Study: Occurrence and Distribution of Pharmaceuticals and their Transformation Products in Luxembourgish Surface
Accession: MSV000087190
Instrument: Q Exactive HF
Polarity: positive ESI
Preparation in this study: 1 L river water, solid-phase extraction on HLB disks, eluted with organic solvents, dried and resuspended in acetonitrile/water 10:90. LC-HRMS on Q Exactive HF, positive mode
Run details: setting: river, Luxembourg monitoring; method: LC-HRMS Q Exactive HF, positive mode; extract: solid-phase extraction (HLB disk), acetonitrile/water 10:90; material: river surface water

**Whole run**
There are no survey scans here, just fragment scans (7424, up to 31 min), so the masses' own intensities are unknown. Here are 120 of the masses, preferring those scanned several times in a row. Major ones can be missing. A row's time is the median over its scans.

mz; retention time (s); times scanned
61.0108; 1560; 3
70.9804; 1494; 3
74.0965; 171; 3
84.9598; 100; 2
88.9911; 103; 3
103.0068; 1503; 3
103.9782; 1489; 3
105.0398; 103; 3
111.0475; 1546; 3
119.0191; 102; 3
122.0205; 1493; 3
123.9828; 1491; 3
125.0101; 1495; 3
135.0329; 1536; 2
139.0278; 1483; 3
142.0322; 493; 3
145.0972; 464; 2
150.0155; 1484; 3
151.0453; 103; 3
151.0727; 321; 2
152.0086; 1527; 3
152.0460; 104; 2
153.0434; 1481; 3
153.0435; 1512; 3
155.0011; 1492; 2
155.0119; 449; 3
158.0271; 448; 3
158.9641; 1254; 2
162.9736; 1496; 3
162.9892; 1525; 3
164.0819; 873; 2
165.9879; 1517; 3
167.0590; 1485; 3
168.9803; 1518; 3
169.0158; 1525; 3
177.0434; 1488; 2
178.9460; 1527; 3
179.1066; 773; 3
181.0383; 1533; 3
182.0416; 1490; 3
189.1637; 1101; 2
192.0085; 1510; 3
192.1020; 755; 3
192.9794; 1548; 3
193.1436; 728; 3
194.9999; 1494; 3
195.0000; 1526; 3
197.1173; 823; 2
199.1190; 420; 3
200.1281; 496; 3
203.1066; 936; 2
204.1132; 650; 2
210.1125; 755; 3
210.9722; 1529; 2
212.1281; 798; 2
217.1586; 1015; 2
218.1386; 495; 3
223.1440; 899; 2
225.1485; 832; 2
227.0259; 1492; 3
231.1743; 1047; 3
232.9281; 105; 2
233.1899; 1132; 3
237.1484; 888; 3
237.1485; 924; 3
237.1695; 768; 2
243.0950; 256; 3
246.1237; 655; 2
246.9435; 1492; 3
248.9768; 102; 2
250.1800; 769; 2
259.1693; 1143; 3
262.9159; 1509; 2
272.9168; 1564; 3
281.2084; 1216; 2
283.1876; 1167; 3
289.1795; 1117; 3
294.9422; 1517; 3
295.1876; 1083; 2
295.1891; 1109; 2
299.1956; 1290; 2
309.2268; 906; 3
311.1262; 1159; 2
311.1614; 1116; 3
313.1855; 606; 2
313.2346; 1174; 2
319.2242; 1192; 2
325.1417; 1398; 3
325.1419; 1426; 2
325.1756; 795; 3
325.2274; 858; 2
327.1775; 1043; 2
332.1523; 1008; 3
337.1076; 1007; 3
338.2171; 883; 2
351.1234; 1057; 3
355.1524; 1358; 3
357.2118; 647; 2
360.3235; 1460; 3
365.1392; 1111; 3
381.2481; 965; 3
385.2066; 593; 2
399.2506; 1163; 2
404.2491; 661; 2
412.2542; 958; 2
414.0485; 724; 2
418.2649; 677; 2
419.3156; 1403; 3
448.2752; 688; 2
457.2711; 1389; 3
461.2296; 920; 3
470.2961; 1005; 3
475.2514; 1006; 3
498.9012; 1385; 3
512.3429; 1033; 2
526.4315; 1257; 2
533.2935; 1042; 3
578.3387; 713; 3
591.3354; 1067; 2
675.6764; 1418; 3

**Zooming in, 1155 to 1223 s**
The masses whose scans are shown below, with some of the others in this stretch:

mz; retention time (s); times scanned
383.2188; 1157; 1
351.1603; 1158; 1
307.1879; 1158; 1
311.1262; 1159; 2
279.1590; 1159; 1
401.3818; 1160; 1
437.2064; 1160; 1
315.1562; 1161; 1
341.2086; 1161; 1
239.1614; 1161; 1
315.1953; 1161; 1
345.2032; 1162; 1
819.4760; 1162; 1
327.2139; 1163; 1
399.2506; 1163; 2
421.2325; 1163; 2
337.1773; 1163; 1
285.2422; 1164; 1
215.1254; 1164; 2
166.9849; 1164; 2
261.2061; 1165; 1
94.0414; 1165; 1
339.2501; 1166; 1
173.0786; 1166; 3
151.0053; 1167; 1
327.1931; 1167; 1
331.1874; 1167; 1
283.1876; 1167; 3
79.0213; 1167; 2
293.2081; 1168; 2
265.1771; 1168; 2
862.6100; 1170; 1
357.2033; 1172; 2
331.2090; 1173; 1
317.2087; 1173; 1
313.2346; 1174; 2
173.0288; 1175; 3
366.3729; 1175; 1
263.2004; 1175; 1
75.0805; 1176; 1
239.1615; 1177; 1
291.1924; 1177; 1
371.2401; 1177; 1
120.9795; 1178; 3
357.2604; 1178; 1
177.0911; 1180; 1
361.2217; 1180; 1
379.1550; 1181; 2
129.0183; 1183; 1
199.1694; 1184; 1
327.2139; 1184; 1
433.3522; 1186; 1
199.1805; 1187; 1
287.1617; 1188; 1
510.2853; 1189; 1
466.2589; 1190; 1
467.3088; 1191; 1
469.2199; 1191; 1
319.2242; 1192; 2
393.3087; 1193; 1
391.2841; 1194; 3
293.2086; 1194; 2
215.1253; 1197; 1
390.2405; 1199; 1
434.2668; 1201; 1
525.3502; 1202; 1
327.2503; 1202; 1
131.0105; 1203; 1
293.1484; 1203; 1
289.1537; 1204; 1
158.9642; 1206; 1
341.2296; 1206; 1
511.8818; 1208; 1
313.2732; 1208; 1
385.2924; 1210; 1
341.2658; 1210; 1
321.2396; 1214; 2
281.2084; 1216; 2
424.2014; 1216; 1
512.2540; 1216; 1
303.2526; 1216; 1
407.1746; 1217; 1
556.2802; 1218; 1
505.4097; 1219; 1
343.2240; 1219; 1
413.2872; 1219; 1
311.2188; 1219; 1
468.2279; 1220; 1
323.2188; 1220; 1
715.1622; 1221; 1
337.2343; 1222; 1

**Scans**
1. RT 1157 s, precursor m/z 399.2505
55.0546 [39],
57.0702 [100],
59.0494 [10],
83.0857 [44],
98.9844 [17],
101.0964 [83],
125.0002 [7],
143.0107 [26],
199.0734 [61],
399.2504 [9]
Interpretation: [M+H]+, C18H39O7P, CCCCOCCOP(=O)(OCCOCCCC)OCCOCCCC, Tri(butoxyethyl)phosphate [level 2]. Belongs to Organic phosphoric acids and derivatives.
Peak formulas, by exact mass: 55.0546 = C4H7+; 57.0702 = C4H9+; 59.0494 = C3H7O+; 83.0857 = C6H11+; 98.9844 = H4O4P+; 101.0964 = C6H13O+; 125.0002 = C2H6O4P+; 143.0107 = C2H8O5P+; 199.0734 = C6H16O5P+; 399.2504 = precursor

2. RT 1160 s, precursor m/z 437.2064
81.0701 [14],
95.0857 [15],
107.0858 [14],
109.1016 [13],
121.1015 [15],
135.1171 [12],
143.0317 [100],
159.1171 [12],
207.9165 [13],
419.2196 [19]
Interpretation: Appears at about the same time as scan 1, and together they fit one molecule, C18H39O7P, as [M+H]+ there and [M+K]+ here. From this scan alone: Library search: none. Formula: undetermined. Low-mass fragments fit 159.1171 C12H15+, 135.1171 C10H15+, 121.1015 C9H13+, 109.1016 C8H13+, 107.0858 C8H11+, 95.0857 C7H11+, 81.0701 C6H9+.

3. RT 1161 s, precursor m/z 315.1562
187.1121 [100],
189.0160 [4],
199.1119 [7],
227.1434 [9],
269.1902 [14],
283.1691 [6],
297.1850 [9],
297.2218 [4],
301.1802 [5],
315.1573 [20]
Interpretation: C17H24NaO4+; most likely C17H24O4 as [M+Na]+. No structure assigned. This scan alone may not settle the call.
Peak formulas, by exact mass: 187.1121 = C13H15O+; 189.0160 = C8H6NaO4+; 199.1119 = C14H15O+; 227.1434 = C16H19O+; 315.1573 = precursor

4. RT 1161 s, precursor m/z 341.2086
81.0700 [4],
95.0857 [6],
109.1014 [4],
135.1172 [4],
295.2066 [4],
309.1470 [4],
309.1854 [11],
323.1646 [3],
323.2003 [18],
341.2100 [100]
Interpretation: C20H30NaO3+; most likely C20H30O3 as [M+Na]+. No structure assigned.
Peak formulas, by exact mass: 81.0700 = C6H9+; 95.0857 = C7H11+; 109.1014 = C8H13+; 135.1172 = C10H15+; 323.2003 = C20H28NaO2+ loss of H2O; 341.2100 = precursor

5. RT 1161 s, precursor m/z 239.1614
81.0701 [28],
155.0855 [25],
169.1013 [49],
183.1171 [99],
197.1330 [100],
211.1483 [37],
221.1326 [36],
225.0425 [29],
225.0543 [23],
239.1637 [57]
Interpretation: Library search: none. Formula: undetermined.

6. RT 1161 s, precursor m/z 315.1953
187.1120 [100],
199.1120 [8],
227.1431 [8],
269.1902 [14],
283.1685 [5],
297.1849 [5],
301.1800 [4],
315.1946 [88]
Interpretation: [M+H]+ of C20H26O3. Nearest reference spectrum 1,4a-dimethyl-9-oxo-7-propan-2-yl-3,4,10,10a-tetrahydro-2H-phenanthrene-1-carboxylic acid, CC(C)c1ccc2c(c1)C(=O)CC1C(C)(C(=O)O)CCCC21C; the fit is partial, so an isomer is as likely. Compound class: Lipids and lipid-like molecules > Prenol lipids.
Peak formulas, by exact mass: 187.1120 = C13H15O+; 199.1120 = C14H15O+; 227.1431 = C16H19O+ loss of C4H8O2; 269.1902 = C19H25O+ loss of CH2O2; 315.1946 = precursor

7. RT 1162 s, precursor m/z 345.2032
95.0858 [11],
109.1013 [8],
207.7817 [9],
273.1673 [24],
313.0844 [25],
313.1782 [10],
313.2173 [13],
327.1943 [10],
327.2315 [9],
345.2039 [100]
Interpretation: C19H30NaO4+; most likely C19H30O4 as [M+Na]+. No structure assigned. This scan alone may not settle the call.
Peak formulas, by exact mass: 95.0858 = C7H11+; 109.1013 = C8H13+; 313.1782 = C18H26NaO3+ loss of CH4O; 327.1943 = C19H28NaO3+ loss of H2O; 345.2039 = precursor

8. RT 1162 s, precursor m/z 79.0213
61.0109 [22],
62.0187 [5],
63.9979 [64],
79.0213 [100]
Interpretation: Dimethyl sulfoxide, C[S+](C)[O-]; C2H6OS, [M+H]+. No standard was run.
Peak formulas, by exact mass: 61.0109 = C2H5S+ loss of H2O; 79.0213 = precursor
Candidates for C2H6OS [M+H]+, with the chance of each: 90% Dimethyl sulfoxide, C[S+](C)[O-]; 10% something else

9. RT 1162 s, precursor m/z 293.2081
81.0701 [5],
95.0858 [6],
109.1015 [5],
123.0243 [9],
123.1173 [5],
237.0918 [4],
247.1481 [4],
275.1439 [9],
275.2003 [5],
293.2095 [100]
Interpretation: Ion formula probably C16H30NaO3+. This ion alone may not settle the call.

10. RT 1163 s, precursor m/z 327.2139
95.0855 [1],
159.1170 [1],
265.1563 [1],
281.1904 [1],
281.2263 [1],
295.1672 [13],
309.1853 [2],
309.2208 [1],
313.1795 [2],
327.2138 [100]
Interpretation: Ion formula probably C16H32NaO5+. This ion alone may not settle the call.

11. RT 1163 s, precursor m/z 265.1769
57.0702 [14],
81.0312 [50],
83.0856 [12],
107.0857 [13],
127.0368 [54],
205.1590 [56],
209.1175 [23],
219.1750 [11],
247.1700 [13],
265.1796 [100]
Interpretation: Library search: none. Formula: undetermined. Low-mass fragments fit 83.0856 C6H11+, 57.0702 C4H9+.

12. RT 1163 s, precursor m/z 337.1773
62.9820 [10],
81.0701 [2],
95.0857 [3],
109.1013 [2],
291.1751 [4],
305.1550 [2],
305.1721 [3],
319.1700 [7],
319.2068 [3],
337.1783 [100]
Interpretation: Elutes with scan 6, and together they fit one molecule, C20H26O3, as [M+H]+ there and [M+Na]+ here. The ion is then C20H26NaO3+.

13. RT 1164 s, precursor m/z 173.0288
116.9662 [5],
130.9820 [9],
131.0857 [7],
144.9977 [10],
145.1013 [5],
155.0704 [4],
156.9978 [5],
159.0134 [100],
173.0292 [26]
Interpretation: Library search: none. Formula: undetermined.

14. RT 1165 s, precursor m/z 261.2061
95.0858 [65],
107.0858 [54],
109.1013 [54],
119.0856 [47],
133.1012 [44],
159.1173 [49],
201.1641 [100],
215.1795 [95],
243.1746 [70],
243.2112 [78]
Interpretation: Ion formula probably C14H29O4+. This spectrum alone may not be enough to confirm it.
Peak formulas, by exact mass: 95.0858 = C7H11+; 107.0858 = C8H11+; 109.1013 = C8H13+; 119.0856 = C9H11+; 133.1012 = C10H13+; 159.1173 = C12H15+

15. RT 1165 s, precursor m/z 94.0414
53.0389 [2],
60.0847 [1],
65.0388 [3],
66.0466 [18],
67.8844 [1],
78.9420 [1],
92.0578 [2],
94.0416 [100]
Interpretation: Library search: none. Formula: undetermined. Mass differences fit CO to 66.0466. Low-mass fragments fit 65.0388 C5H5+, 53.0389 C4H5+.

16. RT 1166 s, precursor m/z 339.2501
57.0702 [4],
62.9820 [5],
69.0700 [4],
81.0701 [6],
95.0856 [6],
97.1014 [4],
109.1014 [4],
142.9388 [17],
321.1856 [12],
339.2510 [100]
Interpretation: Ion formula probably C18H36NaO4+. This scan alone may not settle the call.

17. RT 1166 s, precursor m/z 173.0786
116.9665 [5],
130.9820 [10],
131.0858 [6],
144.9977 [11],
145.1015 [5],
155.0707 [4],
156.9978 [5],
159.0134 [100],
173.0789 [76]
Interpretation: Ion formula probably C6H14NaO4+. This ion alone may not settle the call.

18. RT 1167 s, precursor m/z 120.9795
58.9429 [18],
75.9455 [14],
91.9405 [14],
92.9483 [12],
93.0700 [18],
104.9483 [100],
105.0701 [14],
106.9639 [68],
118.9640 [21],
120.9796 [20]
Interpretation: Reads as inorganic or metal-containing ion.

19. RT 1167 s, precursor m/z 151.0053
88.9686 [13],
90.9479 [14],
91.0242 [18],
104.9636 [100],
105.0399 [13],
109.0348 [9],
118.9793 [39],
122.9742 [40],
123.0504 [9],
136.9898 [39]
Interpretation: Likely iron adduct ion: FeC3H11O3+.

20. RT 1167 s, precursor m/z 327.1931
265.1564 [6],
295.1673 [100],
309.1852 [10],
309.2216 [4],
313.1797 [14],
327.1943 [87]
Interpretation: Ion formula probably C19H28NaO3+. This ion alone may not settle the call.
Peak formulas, by exact mass: 265.1564 = C17H22NaO+ loss of C2H6O2; 295.1673 = C18H24NaO2+ loss of CH4O; 327.1943 = precursor

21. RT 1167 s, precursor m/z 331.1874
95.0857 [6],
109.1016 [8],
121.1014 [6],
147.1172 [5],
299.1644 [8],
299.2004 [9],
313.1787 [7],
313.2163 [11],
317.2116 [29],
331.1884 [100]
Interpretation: Ion formula probably C18H28NaO4+.

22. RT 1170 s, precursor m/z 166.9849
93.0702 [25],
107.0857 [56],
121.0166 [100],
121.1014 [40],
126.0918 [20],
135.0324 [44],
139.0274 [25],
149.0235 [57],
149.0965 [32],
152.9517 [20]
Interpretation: Reads as inorganic or metal-containing ion. This scan alone may not settle the call.

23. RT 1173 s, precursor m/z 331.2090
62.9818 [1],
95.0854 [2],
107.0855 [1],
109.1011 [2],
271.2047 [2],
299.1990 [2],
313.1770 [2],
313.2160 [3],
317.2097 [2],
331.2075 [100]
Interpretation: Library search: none. Formula: undetermined. Low-mass fragments fit 109.1011 C8H13+, 107.0855 C8H11+, 95.0854 C7H11+.

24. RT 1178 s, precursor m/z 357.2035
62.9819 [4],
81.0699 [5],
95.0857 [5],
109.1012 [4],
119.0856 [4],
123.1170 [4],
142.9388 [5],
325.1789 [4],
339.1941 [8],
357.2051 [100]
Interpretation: C20H30NaO4+; most likely C20H30O4 as [M+Na]+. No structure assigned.
Peak formulas, by exact mass: 81.0699 = C6H9+; 95.0857 = C7H11+; 109.1012 = C8H13+; 119.0856 = C9H11+; 123.1170 = C9H15+; 325.1789 = C19H26NaO3+ loss of CH4O; 339.1941 = C20H28NaO3+ loss of H2O; 357.2051 = precursor

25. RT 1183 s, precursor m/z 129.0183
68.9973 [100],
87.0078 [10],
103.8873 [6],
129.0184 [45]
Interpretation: C5H5O4+; most likely C5H4O4 as [M+H]+. No structure assigned.
Peak formulas, by exact mass: 68.9973 = C3HO2+ loss of C2H4O2; 87.0078 = C3H3O3+ loss of C2H2O; 129.0184 = precursor

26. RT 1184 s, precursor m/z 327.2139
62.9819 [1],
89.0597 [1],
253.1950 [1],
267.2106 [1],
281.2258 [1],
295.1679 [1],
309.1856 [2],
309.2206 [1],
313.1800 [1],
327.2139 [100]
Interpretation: Ion formula probably C16H32NaO5+. This ion alone may not settle the call.

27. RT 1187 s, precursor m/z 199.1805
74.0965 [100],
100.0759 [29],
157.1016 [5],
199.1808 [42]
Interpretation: [M+H]+ of C11H22N2O; a weak lead is 3-cyclohexyl-1,1-diethylurea, CCN(CC)C(=O)NC1CCCCC1 or something close to it. Class: Organic carbonic acids and derivatives.
Peak formulas, by exact mass: 74.0965 = C4H12N+; 100.0759 = C5H10NO+ loss of C6H13N; 199.1808 = precursor
Candidates for C11H22N2O [M+H]+, with the chance of each: 28% 3-cyclohexyl-1,1-diethylurea, CCN(CC)C(=O)NC1CCCCC1; 72% something else

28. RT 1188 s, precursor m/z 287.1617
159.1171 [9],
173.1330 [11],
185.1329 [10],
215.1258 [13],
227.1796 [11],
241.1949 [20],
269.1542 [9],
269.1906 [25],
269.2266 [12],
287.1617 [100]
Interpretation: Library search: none. Formula: undetermined. Low-mass fragments fit 173.1330 C13H17+, 159.1171 C12H15+.

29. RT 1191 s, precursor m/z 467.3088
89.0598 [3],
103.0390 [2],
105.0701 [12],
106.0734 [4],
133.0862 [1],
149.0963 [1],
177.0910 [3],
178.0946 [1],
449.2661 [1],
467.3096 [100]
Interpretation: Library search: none. Formula: undetermined. Low-mass fragments fit 149.0963 C10H13O+, 133.0862 C6H13O3+, 105.0701 C8H9+, 103.0390 C4H7O3+, 89.0598 C4H9O2+. Often a marker: 89.0598 (polyethylene glycol unit); isomers are possible.

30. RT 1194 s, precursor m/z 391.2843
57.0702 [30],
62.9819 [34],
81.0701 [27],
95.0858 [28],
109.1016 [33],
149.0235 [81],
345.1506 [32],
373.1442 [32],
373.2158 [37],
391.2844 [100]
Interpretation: The ion is C24H39O4+.

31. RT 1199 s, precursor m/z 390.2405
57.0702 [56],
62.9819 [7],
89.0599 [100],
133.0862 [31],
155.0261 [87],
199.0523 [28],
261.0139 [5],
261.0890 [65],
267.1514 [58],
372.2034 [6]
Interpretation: Ion formula probably C20H37ClNO4+.
Peak formulas, by exact mass: 57.0702 = C4H9+; 155.0261 = C8H8ClO+; 199.0523 = C10H12ClO2+; 261.0890 = C12H18ClO4+
Candidates for C20H33ClO4 [M+NH4]+, with the chance of each: 15% CC(C)(C)CC(C)(C)c1ccc(OCCOCCOCCO)c(Cl)c1 (in silico); 85% something else

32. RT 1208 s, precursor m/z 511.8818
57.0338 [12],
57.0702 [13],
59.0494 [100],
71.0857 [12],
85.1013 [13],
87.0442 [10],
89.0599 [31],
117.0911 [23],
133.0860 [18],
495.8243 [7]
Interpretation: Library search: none. Formula: undetermined. Low-mass fragments fit 133.0860 C6H13O3+, 117.0911 C6H13O2+, 89.0599 C4H9O2+, 87.0442 C4H7O2+, 85.1013 C6H13+, 71.0857 C5H11+, 59.0494 C3H7O+, 57.0702 C4H9+, 57.0338 C3H5O+. Often a marker: 133.0860 (polyethylene glycol unit), 89.0599 (polyethylene glycol unit); isomers are possible.

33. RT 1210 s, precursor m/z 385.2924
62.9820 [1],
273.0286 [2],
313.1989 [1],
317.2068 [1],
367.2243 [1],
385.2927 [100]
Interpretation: The ion is C20H42NaO5+. This ion alone may not settle the call.

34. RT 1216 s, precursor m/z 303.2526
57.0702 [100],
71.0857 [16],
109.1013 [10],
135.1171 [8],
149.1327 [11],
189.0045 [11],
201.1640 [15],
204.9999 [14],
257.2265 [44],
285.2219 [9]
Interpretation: C17H35O4+; most likely C17H34O4 as [M+H]+. No structure assigned.
Peak formulas, by exact mass: 57.0702 = C4H9+; 71.0857 = C5H11+; 109.1013 = C8H13+; 135.1171 = C10H15+; 149.1327 = C11H17+; 201.1640 = C15H21+

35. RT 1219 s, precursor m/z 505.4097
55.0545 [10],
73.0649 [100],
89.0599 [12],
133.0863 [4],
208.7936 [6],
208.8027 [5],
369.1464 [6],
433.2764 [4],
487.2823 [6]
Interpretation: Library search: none. Tentative formulas, best first: C28H57O7+ 0.56. Top candidate: [M+H]+ of C28H56O7. Assuming C28H57O7+: peaks explained: 73.0649 C4H9O+, 55.0545 C4H7+.

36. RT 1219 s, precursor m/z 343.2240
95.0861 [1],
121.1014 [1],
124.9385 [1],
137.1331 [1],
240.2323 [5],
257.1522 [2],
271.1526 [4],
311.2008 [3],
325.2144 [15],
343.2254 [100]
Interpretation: C20H32NaO3+; most likely C20H32O3 as [M+Na]+. No structure assigned.
Peak formulas, by exact mass: 95.0861 = C7H11+; 121.1014 = C9H13+; 137.1331 = C10H17+; 257.1522 = C15H22NaO2+ loss of C5H10O; 325.2144 = C20H30NaO2+ loss of H2O; 343.2254 = precursor
Candidates for C20H32O3 [M+Na]+, with the chance of each: 36% C=CC(C)(O)CCC1C(=C)CCC2C(C)(C(=O)O)CCCC12C; 64% something else

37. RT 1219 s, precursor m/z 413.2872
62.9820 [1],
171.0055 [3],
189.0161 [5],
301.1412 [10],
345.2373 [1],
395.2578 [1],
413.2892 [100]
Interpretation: The ion is C21H42NaO6+. This ion alone may not settle the call.

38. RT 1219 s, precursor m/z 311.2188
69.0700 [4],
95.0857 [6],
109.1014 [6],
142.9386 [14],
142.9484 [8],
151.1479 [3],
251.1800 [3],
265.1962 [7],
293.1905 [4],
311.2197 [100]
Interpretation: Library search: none. Formula: undetermined. Low-mass fragments fit 109.1014 C8H13+, 95.0857 C7H11+, 69.0700 C5H9+.

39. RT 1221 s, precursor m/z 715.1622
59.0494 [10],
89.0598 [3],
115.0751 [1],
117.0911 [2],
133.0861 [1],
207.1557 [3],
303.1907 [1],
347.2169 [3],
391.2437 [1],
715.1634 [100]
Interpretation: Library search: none. Formula: undetermined. Low-mass fragments fit 133.0861 C6H13O3+, 89.0598 C4H9O2+, 59.0494 C3H7O+. Often a marker: 89.0598 (polyethylene glycol unit); isomers are possible.

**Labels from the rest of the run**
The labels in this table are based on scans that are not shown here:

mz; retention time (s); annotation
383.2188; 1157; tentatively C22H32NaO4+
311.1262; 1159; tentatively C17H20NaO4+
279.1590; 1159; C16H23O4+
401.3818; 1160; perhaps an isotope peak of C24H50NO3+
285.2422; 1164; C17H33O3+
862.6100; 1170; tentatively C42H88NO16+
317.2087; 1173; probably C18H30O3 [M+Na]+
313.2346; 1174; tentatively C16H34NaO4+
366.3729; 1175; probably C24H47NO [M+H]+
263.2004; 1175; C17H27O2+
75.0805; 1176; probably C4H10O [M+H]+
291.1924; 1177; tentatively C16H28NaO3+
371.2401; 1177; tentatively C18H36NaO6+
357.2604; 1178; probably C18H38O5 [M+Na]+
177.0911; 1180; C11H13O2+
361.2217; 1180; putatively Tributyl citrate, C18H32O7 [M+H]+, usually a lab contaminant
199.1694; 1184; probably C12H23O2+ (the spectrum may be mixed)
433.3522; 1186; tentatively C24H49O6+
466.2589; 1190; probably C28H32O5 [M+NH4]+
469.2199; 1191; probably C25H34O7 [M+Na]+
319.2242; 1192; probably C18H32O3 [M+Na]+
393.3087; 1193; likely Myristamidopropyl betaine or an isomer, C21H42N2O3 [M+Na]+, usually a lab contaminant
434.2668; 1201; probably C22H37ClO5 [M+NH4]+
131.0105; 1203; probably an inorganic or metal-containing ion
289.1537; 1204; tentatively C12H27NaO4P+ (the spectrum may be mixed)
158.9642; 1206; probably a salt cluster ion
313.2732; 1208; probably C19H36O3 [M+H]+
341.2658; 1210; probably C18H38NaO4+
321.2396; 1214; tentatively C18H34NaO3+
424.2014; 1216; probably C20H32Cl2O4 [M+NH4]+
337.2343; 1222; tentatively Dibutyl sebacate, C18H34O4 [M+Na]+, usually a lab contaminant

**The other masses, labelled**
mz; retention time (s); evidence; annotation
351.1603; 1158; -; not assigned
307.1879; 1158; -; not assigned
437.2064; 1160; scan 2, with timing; probably [M+K]+ of the molecule that gives 399.2506 (putatively Tri(butoxyethyl)phosphate), usually a lab contaminant
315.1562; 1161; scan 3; probably C17H24O4 [M+Na]+
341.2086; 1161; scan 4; probably C20H30O3 [M+Na]+
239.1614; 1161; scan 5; not assigned
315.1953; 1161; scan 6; tentatively 1,4a-dimethyl-9-oxo-7-propan-2-yl-3,4,10,10a-tetrahydro-2H-phenanthrene-1-carboxylic acid or an isomer, C20H26O3 [M+H]+
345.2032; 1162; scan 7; probably C19H30O4 [M+Na]+
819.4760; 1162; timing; probably [2M+Na]+ of the molecule that gives 399.2506 (putatively Tri(butoxyethyl)phosphate), usually a lab contaminant
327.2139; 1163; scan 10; tentatively C16H32NaO5+
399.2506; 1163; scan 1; putatively Tri(butoxyethyl)phosphate, C18H39O7P [M+H]+, usually a lab contaminant
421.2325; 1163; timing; probably [M+Na]+ of the molecule that gives 399.2506 (putatively Tri(butoxyethyl)phosphate), usually a lab contaminant
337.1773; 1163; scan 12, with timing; probably [M+Na]+ of the molecule that gives 315.1953 (C20H26O3)
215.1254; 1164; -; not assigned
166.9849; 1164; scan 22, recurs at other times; probably an inorganic or metal-containing ion (perhaps background, or a peak's tail)
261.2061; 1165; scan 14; tentatively C14H29O4+
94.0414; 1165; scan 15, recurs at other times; not assigned (perhaps background, or a peak's tail)
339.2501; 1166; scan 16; tentatively C18H36NaO4+
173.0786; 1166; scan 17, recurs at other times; tentatively C6H14NaO4+ (perhaps background, or a peak's tail)
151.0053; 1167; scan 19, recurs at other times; probably an iron adduct ion (perhaps background, or a peak's tail)
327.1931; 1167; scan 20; tentatively C19H28NaO3+
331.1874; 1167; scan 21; tentatively C18H28NaO4+
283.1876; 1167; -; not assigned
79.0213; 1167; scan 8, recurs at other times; Dimethyl sulfoxide, C2H6OS [M+H]+, usually a lab contaminant (perhaps background, or a peak's tail)
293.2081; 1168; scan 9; tentatively C16H30NaO3+
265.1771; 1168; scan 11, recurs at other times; not assigned (perhaps background, or a peak's tail)
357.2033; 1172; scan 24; probably C20H30O4 [M+Na]+
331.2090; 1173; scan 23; not assigned
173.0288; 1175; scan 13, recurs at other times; not assigned (perhaps background, or a peak's tail)
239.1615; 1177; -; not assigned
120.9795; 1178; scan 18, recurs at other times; probably an inorganic or metal-containing ion (perhaps background, or a peak's tail)
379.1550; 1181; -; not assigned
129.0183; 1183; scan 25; probably C5H4O4 [M+H]+
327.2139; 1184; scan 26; tentatively C16H32NaO5+
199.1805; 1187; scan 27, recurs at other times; tentatively 3-cyclohexyl-1,1-diethylurea or an isomer, C11H22N2O [M+H]+ (perhaps background, or a peak's tail)
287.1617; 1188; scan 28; not assigned
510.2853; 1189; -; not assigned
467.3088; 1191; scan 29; not assigned
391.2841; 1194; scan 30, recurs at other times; probably C24H39O4+ (perhaps background, or a peak's tail)
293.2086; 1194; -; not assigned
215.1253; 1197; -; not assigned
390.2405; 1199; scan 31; tentatively C20H37ClNO4+
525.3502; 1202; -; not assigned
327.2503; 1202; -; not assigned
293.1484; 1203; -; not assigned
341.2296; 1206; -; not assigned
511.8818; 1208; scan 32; not assigned
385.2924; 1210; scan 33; probably C20H42NaO5+
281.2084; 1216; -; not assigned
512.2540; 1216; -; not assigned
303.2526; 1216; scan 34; probably C17H34O4 [M+H]+
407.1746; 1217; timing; probably [M+H]+ of the molecule that gives 424.2014 (C20H32Cl2O4)
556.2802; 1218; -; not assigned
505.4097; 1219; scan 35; not assigned
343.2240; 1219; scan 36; probably C20H32O3 [M+Na]+
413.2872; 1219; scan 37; probably C21H42NaO6+
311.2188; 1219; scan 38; not assigned
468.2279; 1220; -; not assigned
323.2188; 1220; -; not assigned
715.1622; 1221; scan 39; not assigned

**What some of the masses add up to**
- At 1161 s, 2 masses probably come from one molecule, tentatively 1,4a-dimethyl-9-oxo-7-propan-2-yl-3,4,10,10a-tetrahydro-2H-phenanthrene-1-carboxylic acid or an isomer (C20H26O3): 315.1953 [M+H]+ and 337.1773 [M+Na]+.
- At 1163 s, 4 masses probably come from one molecule, putatively Tri(butoxyethyl)phosphate (C18H39O7P), usually a lab contaminant: 399.2506 [M+H]+, 421.2325 [M+Na]+, 437.2064 [M+K]+ and 819.4760 [2M+Na]+.
- At 1216 s, 2 masses probably come from one molecule, C20H32Cl2O4: 424.2014 [M+NH4]+ and 407.1746 [M+H]+.